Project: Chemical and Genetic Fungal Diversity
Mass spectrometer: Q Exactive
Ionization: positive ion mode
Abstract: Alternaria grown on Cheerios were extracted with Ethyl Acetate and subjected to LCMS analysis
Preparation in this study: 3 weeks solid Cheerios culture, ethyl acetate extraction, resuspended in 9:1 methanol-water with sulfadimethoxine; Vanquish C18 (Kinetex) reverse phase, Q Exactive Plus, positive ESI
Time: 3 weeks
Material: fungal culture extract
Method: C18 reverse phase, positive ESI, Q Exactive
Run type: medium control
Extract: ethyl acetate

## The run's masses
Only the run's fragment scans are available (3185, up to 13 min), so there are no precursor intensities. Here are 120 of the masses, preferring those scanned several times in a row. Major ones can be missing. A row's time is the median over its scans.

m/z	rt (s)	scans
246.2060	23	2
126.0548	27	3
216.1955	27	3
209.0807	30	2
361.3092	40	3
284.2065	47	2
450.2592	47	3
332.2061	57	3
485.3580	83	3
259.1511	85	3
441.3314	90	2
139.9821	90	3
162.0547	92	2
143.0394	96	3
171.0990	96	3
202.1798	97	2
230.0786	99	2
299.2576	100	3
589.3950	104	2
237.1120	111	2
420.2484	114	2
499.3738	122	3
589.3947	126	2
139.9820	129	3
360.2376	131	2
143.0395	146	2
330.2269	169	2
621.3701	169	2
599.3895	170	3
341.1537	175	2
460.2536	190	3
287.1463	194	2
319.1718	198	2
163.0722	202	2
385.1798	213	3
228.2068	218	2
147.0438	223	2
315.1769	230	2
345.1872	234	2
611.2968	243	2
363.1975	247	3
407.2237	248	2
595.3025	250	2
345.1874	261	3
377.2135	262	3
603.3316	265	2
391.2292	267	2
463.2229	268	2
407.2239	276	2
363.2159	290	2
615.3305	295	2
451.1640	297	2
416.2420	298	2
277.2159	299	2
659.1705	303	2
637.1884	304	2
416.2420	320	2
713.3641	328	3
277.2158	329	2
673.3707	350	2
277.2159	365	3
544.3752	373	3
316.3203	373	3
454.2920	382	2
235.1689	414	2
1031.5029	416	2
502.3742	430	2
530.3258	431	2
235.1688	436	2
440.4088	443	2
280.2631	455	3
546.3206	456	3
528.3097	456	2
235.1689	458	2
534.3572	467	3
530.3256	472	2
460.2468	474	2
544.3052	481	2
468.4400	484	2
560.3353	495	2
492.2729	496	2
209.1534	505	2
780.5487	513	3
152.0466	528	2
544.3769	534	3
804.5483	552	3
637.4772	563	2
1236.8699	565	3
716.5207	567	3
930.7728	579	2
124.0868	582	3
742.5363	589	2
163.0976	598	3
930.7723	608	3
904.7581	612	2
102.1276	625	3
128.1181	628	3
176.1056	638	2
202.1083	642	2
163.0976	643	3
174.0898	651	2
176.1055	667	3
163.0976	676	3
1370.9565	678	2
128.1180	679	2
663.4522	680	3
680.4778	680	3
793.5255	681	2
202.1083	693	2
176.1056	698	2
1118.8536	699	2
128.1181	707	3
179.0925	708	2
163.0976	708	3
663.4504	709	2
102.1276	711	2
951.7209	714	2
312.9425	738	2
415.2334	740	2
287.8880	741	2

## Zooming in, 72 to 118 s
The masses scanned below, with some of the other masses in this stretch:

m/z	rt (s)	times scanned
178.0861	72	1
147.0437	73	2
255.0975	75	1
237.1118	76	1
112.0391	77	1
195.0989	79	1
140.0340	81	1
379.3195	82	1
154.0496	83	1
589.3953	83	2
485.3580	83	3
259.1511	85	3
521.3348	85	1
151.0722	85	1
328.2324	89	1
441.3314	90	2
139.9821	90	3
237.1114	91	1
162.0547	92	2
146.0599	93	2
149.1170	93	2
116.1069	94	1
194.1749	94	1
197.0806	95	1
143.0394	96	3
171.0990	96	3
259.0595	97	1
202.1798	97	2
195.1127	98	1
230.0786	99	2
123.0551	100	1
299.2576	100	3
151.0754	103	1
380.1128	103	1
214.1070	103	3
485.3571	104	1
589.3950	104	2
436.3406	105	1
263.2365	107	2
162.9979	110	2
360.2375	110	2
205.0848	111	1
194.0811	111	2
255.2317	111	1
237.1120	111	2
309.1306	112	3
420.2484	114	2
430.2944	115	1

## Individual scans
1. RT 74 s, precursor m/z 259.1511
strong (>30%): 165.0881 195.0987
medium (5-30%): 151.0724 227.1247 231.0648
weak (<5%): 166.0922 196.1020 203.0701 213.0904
Ion C9H19N6O3+, likely [M+H]+ of C9H18N6O3; structure open.
Peaks:
- 165.0881 = C6H9N6+
- 195.0987 = C7H11N6O+
- 227.1247 = C8H15N6O2+ (CH4O lost)
Structure candidates for C9H18N6O3 [M+H]+, most likely first:
- COCNc1nc(NCOC)nc(NCOC)n1 (0.45)
- COCNc1nc(N)nc(N(COC)COC)n1 (0.24)
- something else (0.31)

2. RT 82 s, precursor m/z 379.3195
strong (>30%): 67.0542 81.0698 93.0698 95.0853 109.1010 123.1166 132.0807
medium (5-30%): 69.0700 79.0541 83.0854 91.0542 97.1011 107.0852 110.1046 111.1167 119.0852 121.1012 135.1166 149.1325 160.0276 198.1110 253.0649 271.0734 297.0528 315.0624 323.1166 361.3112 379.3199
Composition C24H43O3+; not identified further.
Peaks:
- 67.0542 = C5H7+
- 69.0700 = C5H9+
- 79.0541 = C6H7+
- 81.0698 = C6H9+
- 83.0854 = C6H11+
- 91.0542 = C7H7+
- 93.0698 = C7H9+
- 95.0853 = C7H11+
- 97.1011 = C7H13+
- 107.0852 = C8H11+
- 109.1010 = C8H13+
- 111.1167 = C8H15+
- 119.0852 = C9H11+
- 121.1012 = C9H13+
- 123.1166 = C9H15+
- 135.1166 = C10H15+
- 149.1325 = C11H17+
- 379.3199 = C24H43O3+ (precursor)

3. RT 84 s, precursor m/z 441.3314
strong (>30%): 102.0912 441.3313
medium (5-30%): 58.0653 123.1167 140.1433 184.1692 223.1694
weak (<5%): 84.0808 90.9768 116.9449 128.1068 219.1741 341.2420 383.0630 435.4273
Ion C24H45N2O5+, likely [M+H]+ of C24H44N2O5; structure open.
Peaks:
- 58.0653 = C3H8N+
- 102.0912 = C5H12NO+
- 123.1167 = C9H15+
- 140.1433 = C9H18N+
- 184.1692 = C11H22NO+
- 223.1694 = C14H23O2+
- 441.3313 = C24H45N2O5+ (precursor)
Structure candidates for C24H44N2O5 [M+H]+, most likely first:
- CC1(C)CC(OC(=O)CCC(=O)OC2CC(C)(C)N(CCO)C(C)(C)C2)CC(C)(C)N1 (in silico) (0.16)
- something else (0.84)

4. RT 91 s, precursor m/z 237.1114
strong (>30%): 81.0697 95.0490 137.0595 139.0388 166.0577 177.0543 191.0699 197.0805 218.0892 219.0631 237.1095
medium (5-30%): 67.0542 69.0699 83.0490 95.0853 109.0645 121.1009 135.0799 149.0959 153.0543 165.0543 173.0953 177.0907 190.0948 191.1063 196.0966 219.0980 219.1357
Losses from the precursor: CH2O2 to 191.1063, C2H6O to 191.0699, C2H4O2 to 177.0907, CH2O2 + H2O to 173.0953. Candidate ion formulas, none certain: C13H17O4+ 0.83. If right, neutral C13H16O4, [M+H]+. If C13H17O4+: fragment formulas: 197.0805 C10H13O4+, 191.1063 C12H15O2+, 191.0699 C11H11O3+, 177.0907 C11H13O2+, 177.0543 C10H9O3+, 173.0953 C12H13O+, 165.0543 C9H9O3+, 153.0543 C8H9O3+, 149.0959 C10H13O+, 139.0388 C7H7O3+, 137.0595 C8H9O2+, 135.0799 C9H11O+, 121.1009 C9H13+, 109.0645 C7H9O+, 95.0853 C7H11+, 95.0490 C6H7O+, 83.0490 C5H7O+, 81.0697 C6H9+, 69.0699 C5H9+, 67.0542 C5H7+. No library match.

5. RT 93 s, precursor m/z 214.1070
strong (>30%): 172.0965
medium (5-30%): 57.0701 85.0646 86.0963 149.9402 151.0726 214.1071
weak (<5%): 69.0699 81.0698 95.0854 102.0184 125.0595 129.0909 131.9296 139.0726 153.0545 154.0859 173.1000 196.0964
Ion C10H16NO4+, likely [M+H]+ of C10H15NO4; structure open.
Peaks:
- 57.0701 = C4H9+ (C6H7NO4 lost)
- 85.0646 = C5H9O+ (C5H7NO3 lost)
- 86.0963 = C5H12N+ (C5H4O4 lost)
- 172.0965 = C8H14NO3+ (C2H2O lost)
- 214.1071 = C10H16NO4+ (precursor)

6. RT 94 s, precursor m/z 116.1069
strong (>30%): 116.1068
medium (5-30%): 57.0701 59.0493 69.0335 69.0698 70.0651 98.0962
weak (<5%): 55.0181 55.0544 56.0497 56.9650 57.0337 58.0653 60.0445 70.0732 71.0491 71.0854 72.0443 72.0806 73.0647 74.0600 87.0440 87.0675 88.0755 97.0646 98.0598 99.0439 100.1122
Composition C6H14NO+; not identified further.
Peaks:
- 55.0181 = C3H3O+
- 55.0544 = C4H7+ (C2H7NO lost)
- 56.0497 = C3H6N+ (C3H8O lost)
- 57.0337 = C3H5O+ (C3H9N lost)
- 57.0701 = C4H9+ (C2H5NO lost)
- 58.0653 = C3H8N+ (C3H6O lost)
- 59.0493 = C3H7O+ (C3H7N lost)
- 60.0445 = C2H6NO+ (C4H8 lost)
- 69.0698 = C5H9+ (CH5NO lost)
- 70.0651 = C4H8N+ (C2H6O lost)
- 71.0491 = C4H7O+ (C2H7N lost)
- 72.0443 = C3H6NO+ (C3H8 lost)
- 72.0806 = C4H10N+ (C2H4O lost)
- 73.0647 = C4H9O+ (C2H5N lost)
- 74.0600 = C3H8NO+ (C3H6 lost)
- 88.0755 = C4H10NO+ (C2H4 lost)
- 98.0962 = C6H12N+ (H2O lost)
- 116.1068 = C6H14NO+ (precursor)

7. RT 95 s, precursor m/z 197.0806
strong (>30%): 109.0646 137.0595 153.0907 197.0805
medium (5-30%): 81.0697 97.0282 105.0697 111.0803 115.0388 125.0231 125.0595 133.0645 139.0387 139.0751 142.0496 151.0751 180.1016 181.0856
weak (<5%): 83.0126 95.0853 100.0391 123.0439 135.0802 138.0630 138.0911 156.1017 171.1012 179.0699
Composition C10H13O4+; not identified further.
Peaks:
- 81.0697 = C6H9+ (C4H4O4 lost)
- 83.0126 = C4H3O2+ (C6H10O2 lost)
- 95.0853 = C7H11+ (C3H2O4 lost)
- 97.0282 = C5H5O2+ (C5H8O2 lost)
- 105.0697 = C8H9+ (C2H4O4 lost)
- 109.0646 = C7H9O+ (C3H4O3 lost)
- 111.0803 = C7H11O+ (C3H2O3 lost)
- 115.0388 = C5H7O3+ (C5H6O lost)
- 123.0439 = C7H7O2+ (C3H6O2 lost)
- 125.0231 = C6H5O3+ (C4H8O lost)
- 125.0595 = C7H9O2+ (C3H4O2 lost)
- 133.0645 = C9H9O+ (CH2O2 + H2O lost)
- 135.0802 = C9H11O+ (CH2O3 lost)
- 137.0595 = C8H9O2+ (C2H4O2 lost)
- 139.0387 = C7H7O3+ (C3H6O lost)
- 139.0751 = C8H11O2+ (C2H2O2 lost)
- 151.0751 = C9H11O2+ (CH2O2 lost)
- 153.0907 = C9H13O2+ (CO2 lost)
- 179.0699 = C10H11O3+ (H2O lost)
- 197.0805 = C10H13O4+ (precursor)

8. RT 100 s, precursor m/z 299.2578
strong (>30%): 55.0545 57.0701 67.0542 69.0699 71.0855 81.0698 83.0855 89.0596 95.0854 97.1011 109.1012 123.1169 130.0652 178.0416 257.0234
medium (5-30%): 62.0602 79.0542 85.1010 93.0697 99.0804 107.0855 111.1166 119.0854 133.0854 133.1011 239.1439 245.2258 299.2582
Composition C18H35O3+; not identified further.
Peaks:
- 55.0545 = C4H7+
- 57.0701 = C4H9+
- 67.0542 = C5H7+
- 69.0699 = C5H9+
- 71.0855 = C5H11+
- 79.0542 = C6H7+
- 81.0698 = C6H9+
- 83.0855 = C6H11+
- 85.1010 = C6H13+
- 93.0697 = C7H9+
- 95.0854 = C7H11+
- 97.1011 = C7H13+
- 99.0804 = C6H11O+
- 107.0855 = C8H11+
- 109.1012 = C8H13+ (C10H22O3 lost)
- 111.1166 = C8H15+ (C10H20O3 lost)
- 119.0854 = C9H11+
- 123.1169 = C9H15+ (C9H20O3 lost)
- 133.1011 = C10H13+
- 245.2258 = C18H29+ (3 H2O lost)
- 299.2582 = C18H35O3+ (precursor)

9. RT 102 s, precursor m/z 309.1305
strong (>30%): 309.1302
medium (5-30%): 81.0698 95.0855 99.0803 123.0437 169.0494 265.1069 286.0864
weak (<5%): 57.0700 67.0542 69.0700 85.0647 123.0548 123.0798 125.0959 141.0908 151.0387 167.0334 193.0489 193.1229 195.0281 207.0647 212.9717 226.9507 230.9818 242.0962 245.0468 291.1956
[M+Na]+ of C14H22O6; best candidate, uncertain: C=C(C)C(=O)OCCOCCOCCOC(=O)C(=C)C. Another ion of the same compound would help confirm this.
Peaks:
- 57.0700 = C4H9+
- 67.0542 = C5H7+
- 69.0700 = C5H9+
- 81.0698 = C6H9+
- 85.0647 = C5H9O+
- 95.0855 = C7H11+
- 99.0803 = C6H11O+
- 123.0437 = C7H7O2+ (C7H15NaO4 lost)
- 123.0798 = C8H11O+ (C6H11NaO5 lost)
- 125.0959 = C8H13O+ (C6H9NaO5 lost)
- 141.0908 = C8H13O2+ (C6H9NaO4 lost)
- 151.0387 = C8H7O3+
- 167.0334 = C8H7O4+
- 169.0494 = C8H9O4+ (C6H13NaO2 lost)
- 193.1229 = C12H17O2+ (C2H5NaO4 lost)
- 207.0647 = C11H11O4+
- 309.1302 = C14H22NaO6+ (precursor)

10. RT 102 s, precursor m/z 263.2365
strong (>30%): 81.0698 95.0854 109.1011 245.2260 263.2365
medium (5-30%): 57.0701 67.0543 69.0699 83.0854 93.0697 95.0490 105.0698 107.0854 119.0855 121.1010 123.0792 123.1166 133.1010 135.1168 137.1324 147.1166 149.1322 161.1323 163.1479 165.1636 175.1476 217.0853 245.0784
Composition C18H31O+; not identified further.
Peaks:
- 57.0701 = C4H9+
- 67.0543 = C5H7+ (C13H24O lost)
- 69.0699 = C5H9+ (C13H22O lost)
- 81.0698 = C6H9+ (C12H22O lost)
- 83.0854 = C6H11+ (C12H20O lost)
- 93.0697 = C7H9+ (C11H22O lost)
- 95.0490 = C6H7O+ (C12H24 lost)
- 95.0854 = C7H11+ (C11H20O lost)
- 105.0698 = C8H9+ (C10H22O lost)
- 107.0854 = C8H11+ (C10H20O lost)
- 109.1011 = C8H13+ (C10H18O lost)
- 119.0855 = C9H11+ (C9H20O lost)
- 121.1010 = C9H13+ (C9H18O lost)
- 123.1166 = C9H15+ (C9H16O lost)
- 133.1010 = C10H13+ (C8H18O lost)
- 135.1168 = C10H15+ (C8H16O lost)
- 137.1324 = C10H17+ (C8H14O lost)
- 147.1166 = C11H15+ (C7H16O lost)
- 149.1322 = C11H17+ (C7H14O lost)
- 161.1323 = C12H17+ (C6H14O lost)
- 163.1479 = C12H19+ (C6H12O lost)
- 165.1636 = C12H21+ (C6H10O lost)
- 175.1476 = C13H19+ (C5H12O lost)
- 245.2260 = C18H29+ (H2O lost)
- 263.2365 = C18H31O+ (precursor)

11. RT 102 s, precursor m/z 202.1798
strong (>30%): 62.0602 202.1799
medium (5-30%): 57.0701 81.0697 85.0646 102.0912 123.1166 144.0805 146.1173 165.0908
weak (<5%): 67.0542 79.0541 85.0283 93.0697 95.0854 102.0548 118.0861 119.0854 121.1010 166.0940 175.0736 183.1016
Likely 4-Hydroxy-1-(2-hydroxyethyl)-2,2,6,6-tetramethylpiperidine, CC1(C)CC(O)CC(C)(C)N1CCO (C11H23NO2, [M+H]+).
Peaks:
- 57.0701 = C4H9+ (C7H15NO2 lost)
- 62.0602 = C2H8NO+ (C9H16O lost)
- 67.0542 = C5H7+
- 81.0697 = C6H9+
- 85.0646 = C5H9O+ (C6H15NO lost)
- 95.0854 = C7H11+
- 102.0912 = C5H12NO+ (C6H12O lost)
- 123.1166 = C9H15+
- 146.1173 = C7H16NO2+ (C4H8 lost)
- 202.1799 = C11H24NO2+ (precursor)
Structure candidates for C11H23NO2 [M+H]+, most likely first:
- 4-Hydroxy-1-(2-hydroxyethyl)-2,2,6,6-tetramethylpiperidine, CC1(C)CC(O)CC(C)(C)N1CCO (0.82)
- something else (0.18)

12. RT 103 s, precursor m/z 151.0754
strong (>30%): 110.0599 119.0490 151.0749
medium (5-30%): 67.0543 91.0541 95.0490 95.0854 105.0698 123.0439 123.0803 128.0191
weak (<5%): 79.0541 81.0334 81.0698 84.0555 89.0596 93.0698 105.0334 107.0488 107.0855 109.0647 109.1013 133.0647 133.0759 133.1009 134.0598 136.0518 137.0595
Composition C9H11O2+; not identified further.
Peaks:
- 67.0543 = C5H7+ (C4H4O2 lost)
- 79.0541 = C6H7+ (C3H4O2 lost)
- 81.0334 = C5H5O+ (C4H6O lost)
- 81.0698 = C6H9+ (C3H2O2 lost)
- 91.0541 = C7H7+ (C2H4O2 lost)
- 95.0490 = C6H7O+ (C3H4O lost)
- 95.0854 = C7H11+ (C2O2 lost)
- 105.0698 = C8H9+ (CH2O2 lost)
- 107.0855 = C8H11+ (CO2 lost)
- 109.0647 = C7H9O+ (C2H2O lost)
- 119.0490 = C8H7O+ (CH4O lost)
- 123.0439 = C7H7O2+ (C2H4 lost)
- 123.0803 = C8H11O+ (CO lost)
- 133.0647 = C9H9O+ (H2O lost)
- 137.0595 = C8H9O2+ (CH2 lost)
- 151.0749 = C9H11O2+ (precursor)
Structure candidates, most likely first:
- 2-Methoxy-4-vinylphenol, C=Cc1ccc(O)c(OC)c1 as [M+H]+ (0.08)
- 4-(1-hydroxyethyl)-2-methoxyphenol, COc1cc(C(C)O)ccc1O as [M+H-H2O]+ (0.05)
- something else (0.87)

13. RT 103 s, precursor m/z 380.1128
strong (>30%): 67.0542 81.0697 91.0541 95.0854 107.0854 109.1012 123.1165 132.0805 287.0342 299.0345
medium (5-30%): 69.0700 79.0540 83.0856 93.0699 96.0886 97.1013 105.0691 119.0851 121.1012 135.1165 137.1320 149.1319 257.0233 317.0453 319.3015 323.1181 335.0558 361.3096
Fragments with one fitting formula: 149.1319 C11H17+, 137.1320 C10H17+, 135.1165 C10H15+, 132.0805 C9H10N+, 123.1165 C9H15+, 121.1012 C9H13+, 119.0851 C9H11+, 109.1012 C8H13+, 107.0854 C8H11+, 97.1013 C7H13+, 95.0854 C7H11+, 93.0699 C7H9+, 91.0541 C7H7+, 83.0856 C6H11+, 81.0697 C6H9+, 79.0540 C6H7+, 69.0700 C5H9+, 67.0542 C5H7+. Candidate ion formulas, none certain: C19H20ClN3NaO2+ 0.16. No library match.

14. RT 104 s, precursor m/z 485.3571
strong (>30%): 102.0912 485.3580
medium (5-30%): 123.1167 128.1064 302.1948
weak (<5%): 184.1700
Likely CC1(C)CC(OC(=O)CCC(=O)OC2CC(C)(C)N(CCO)C(C)(C)C2)CC(C)(C)N1CCO (C26H48N2O6, [M+H]+).
Peaks:
- 102.0912 = C5H12NO+
- 123.1167 = C9H15+
- 128.1064 = C7H14NO+
- 485.3580 = C26H49N2O6+ (precursor)
Structure candidates for C26H48N2O6 [M+H]+, most likely first:
- CC1(C)CC(OC(=O)CCC(=O)OC2CC(C)(C)N(CCO)C(C)(C)C2)CC(C)(C)N1CCO (0.72)
- CCON1C(C)(C)CC(OC(=O)CCC(=O)OC2CC(C)(C)N(OCC)C(C)(C)C2)CC1(C)C (0.04)
- something else (0.24)

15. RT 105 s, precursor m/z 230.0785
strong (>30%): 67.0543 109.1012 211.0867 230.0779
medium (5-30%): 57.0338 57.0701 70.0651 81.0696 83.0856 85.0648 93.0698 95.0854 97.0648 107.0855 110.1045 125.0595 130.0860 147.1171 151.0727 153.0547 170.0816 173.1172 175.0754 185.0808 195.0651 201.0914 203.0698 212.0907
Ion C11H13NNaO3+, likely [M+Na]+ of C11H13NO3; structure open. Another ion of the same compound would help confirm this.
Peaks:
- 57.0338 = C3H5O+ (C8H8NNaO2 lost)
- 57.0701 = C4H9+ (C7H4NNaO3 lost)
- 67.0543 = C5H7+ (C6H6NNaO3 lost)
- 70.0651 = C4H8N+ (C7H5NaO3 lost)
- 81.0696 = C6H9+ (C5H4NNaO3 lost)
- 83.0856 = C6H11+ (C5H2NNaO3 lost)
- 85.0648 = C5H9O+ (C6H4NNaO2 lost)
- 93.0698 = C7H9+ (C4H4NNaO3 lost)
- 95.0854 = C7H11+ (C4H2NNaO3 lost)
- 97.0648 = C6H9O+ (C5H4NNaO2 lost)
- 107.0855 = C8H11+ (C3H2NNaO3 lost)
- 109.1012 = C8H13+ (C3NNaO3 lost)
- 125.0595 = C7H9O2+ (C4H4NNaO lost)
- 153.0547 = C8H9O3+ (C3H4NNa lost)
- 170.0816 = C8H12NO3+ (C3HNa lost)
- 175.0754 = C11H11O2+ (H2NNaO lost)
- 185.0808 = C10H12NNaO+•
- 230.0779 = C11H13NNaO3+ (precursor)

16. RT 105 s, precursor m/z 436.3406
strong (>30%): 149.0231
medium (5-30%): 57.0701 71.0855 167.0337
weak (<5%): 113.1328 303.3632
Ion C26H46NO4+, likely [M+NH4]+ of C26H42O4; structure open.
Peaks:
- 57.0701 = C4H9+
- 71.0855 = C5H11+
- 113.1328 = C8H17+
- 149.0231 = C8H5O3+
- 167.0337 = C8H7O4+
Structure candidates for C26H42O4 [M+NH4]+, most likely first:
- Dinonyl phthalate, CCCCCCCCCOC(=O)c1ccccc1C(=O)OCCCCCCCCC (0.11)
- Octyl decyl phthalate, CCCCCCCCCCOC(=O)c1ccccc1C(=O)OCCCCCCCC (0.05)
- 1-O-heptyl 2-O-undecyl benzene-1,2-dicarboxylate, CCCCCCCCCCCOC(=O)c1ccccc1C(=O)OCCCCCCC (0.04)
- bis(2-ethylheptyl) benzene-1,2-dicarboxylate, CCCCCC(CC)COC(=O)c1ccccc1C(=O)OCC(CC)CCCCC (0.03)
- something else (0.77)

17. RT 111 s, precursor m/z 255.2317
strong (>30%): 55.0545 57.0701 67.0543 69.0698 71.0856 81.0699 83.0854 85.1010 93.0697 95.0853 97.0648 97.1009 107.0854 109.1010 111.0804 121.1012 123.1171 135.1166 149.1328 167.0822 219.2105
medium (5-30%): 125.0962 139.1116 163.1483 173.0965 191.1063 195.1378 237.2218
Composition C16H31O2+; not identified further.
Peaks:
- 55.0545 = C4H7+
- 57.0701 = C4H9+ (C12H22O2 lost)
- 67.0543 = C5H7+ (C11H24O2 lost)
- 69.0698 = C5H9+ (C11H22O2 lost)
- 71.0856 = C5H11+ (C11H20O2 lost)
- 81.0699 = C6H9+ (C10H22O2 lost)
- 83.0854 = C6H11+ (C10H20O2 lost)
- 85.1010 = C6H13+ (C10H18O2 lost)
- 93.0697 = C7H9+
- 95.0853 = C7H11+ (C9H20O2 lost)
- 97.0648 = C6H9O+ (C10H22O lost)
- 97.1009 = C7H13+ (C9H18O2 lost)
- 107.0854 = C8H11+
- 109.1010 = C8H13+ (C8H18O2 lost)
- 111.0804 = C7H11O+ (C9H20O lost)
- 121.1012 = C9H13+
- 123.1171 = C9H15+ (C7H16O2 lost)
- 125.0962 = C8H13O+ (C8H18O lost)
- 135.1166 = C10H15+
- 139.1116 = C9H15O+ (C7H16O lost)
- 219.2105 = C16H27+ (2 H2O lost)
- 237.2218 = C16H29O+ (H2O lost)

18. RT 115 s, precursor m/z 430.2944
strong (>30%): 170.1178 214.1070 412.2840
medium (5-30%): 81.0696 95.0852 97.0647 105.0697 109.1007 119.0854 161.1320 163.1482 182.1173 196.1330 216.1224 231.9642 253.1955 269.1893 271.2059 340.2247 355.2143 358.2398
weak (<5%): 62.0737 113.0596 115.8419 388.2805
[M+H]+ of C26H39NO4; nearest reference CCC(C)c1c(O)c(C(=O)C2C3C(C)CC(C)CC3C=CC2C2(C)OC2C)c(O)n1C, or a close isomer.
Peaks:
- 81.0696 = C6H9+
- 95.0852 = C7H11+
- 97.0647 = C6H9O+
- 105.0697 = C8H9+
- 109.1007 = C8H13+
- 119.0854 = C9H11+
- 161.1320 = C12H17+
- 163.1482 = C12H19+
- 170.1178 = C9H16NO2+
- 182.1173 = C10H16NO2+
- 196.1330 = C11H18NO2+
- 214.1070 = C10H16NO4+
- 412.2840 = C26H38NO3+ (H2O lost)

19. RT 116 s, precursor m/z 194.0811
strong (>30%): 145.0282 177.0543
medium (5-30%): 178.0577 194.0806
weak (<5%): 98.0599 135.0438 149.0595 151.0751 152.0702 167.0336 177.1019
C10H11NO3, seen as [M+H]+. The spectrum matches Ferulamide, COc1cc(C=CC(N)=O)ccc1O (MSI level 2).
Peaks:
- 145.0282 = C9H5O2+
- 149.0595 = C9H9O2+ (CH3NO lost)
- 151.0751 = C9H11O2+ (HNCO lost)
- 152.0702 = C8H10NO2+ (C2H2O lost)
- 177.0543 = C10H9O3+ feruloyl acylium
- 194.0806 = C10H12NO3+ (precursor)

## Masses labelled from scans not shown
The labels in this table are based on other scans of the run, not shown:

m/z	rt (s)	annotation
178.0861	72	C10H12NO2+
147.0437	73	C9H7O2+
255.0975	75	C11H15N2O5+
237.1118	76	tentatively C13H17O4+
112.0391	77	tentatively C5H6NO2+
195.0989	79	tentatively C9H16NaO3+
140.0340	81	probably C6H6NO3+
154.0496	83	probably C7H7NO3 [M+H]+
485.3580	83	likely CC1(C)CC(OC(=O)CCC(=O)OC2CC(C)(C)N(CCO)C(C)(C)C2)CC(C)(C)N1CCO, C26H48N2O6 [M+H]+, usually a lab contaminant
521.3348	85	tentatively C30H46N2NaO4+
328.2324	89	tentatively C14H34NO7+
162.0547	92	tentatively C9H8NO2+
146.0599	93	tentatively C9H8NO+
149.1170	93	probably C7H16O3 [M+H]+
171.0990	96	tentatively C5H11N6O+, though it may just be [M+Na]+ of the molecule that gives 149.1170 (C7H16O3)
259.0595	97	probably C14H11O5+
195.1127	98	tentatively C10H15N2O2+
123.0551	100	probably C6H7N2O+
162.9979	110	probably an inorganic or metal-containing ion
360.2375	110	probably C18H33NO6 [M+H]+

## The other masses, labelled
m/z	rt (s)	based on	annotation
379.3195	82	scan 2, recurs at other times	C24H43O3+ (perhaps background, or a peak's tail)
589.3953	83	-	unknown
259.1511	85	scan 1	probably C9H18N6O3 [M+H]+
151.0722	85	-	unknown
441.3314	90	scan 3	probably C24H44N2O5 [M+H]+
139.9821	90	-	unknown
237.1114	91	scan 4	unknown
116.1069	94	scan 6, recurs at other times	C6H14NO+ (perhaps background, or a peak's tail)
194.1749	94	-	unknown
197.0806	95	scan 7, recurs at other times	C10H13O4+ (perhaps background, or a peak's tail)
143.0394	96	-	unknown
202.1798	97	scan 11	likely 4-Hydroxy-1-(2-hydroxyethyl)-2,2,6,6-tetramethylpiperidine, C11H23NO2 [M+H]+, usually a lab contaminant
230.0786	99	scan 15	probably C11H13NO3 [M+Na]+
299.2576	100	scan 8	C18H35O3+
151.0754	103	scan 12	C9H11O2+
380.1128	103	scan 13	unknown
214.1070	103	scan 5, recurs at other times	probably C10H15NO4 [M+H]+ (perhaps background, or a peak's tail)
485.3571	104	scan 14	likely CC1(C)CC(OC(=O)CCC(=O)OC2CC(C)(C)N(CCO)C(C)(C)C2)CC(C)(C)N1CCO, C26H48N2O6 [M+H]+, usually a lab contaminant
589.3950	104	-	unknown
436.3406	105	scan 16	probably C26H42O4 [M+NH4]+
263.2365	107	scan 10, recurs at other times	C18H31O+ (perhaps background, or a peak's tail)
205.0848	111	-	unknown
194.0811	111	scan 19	putatively Ferulamide, C10H11NO3 [M+H]+
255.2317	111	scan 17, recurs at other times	C16H31O2+ (perhaps background, or a peak's tail)
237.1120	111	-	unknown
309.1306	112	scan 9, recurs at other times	tentatively C=C(C)C(=O)OCCOCCOCCOC(=O)C(=C)C, C14H22O6 [M+Na]+, usually a lab contaminant (perhaps background, or a peak's tail)
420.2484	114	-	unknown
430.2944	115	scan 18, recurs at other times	tentatively CCC(C)c1c(O)c(C(=O)C2C3C(C)CC(C)CC3C=CC2C2(C)OC2C)c(O)n1C or an isomer, C26H39NO4 [M+H]+ (perhaps background, or a peak's tail)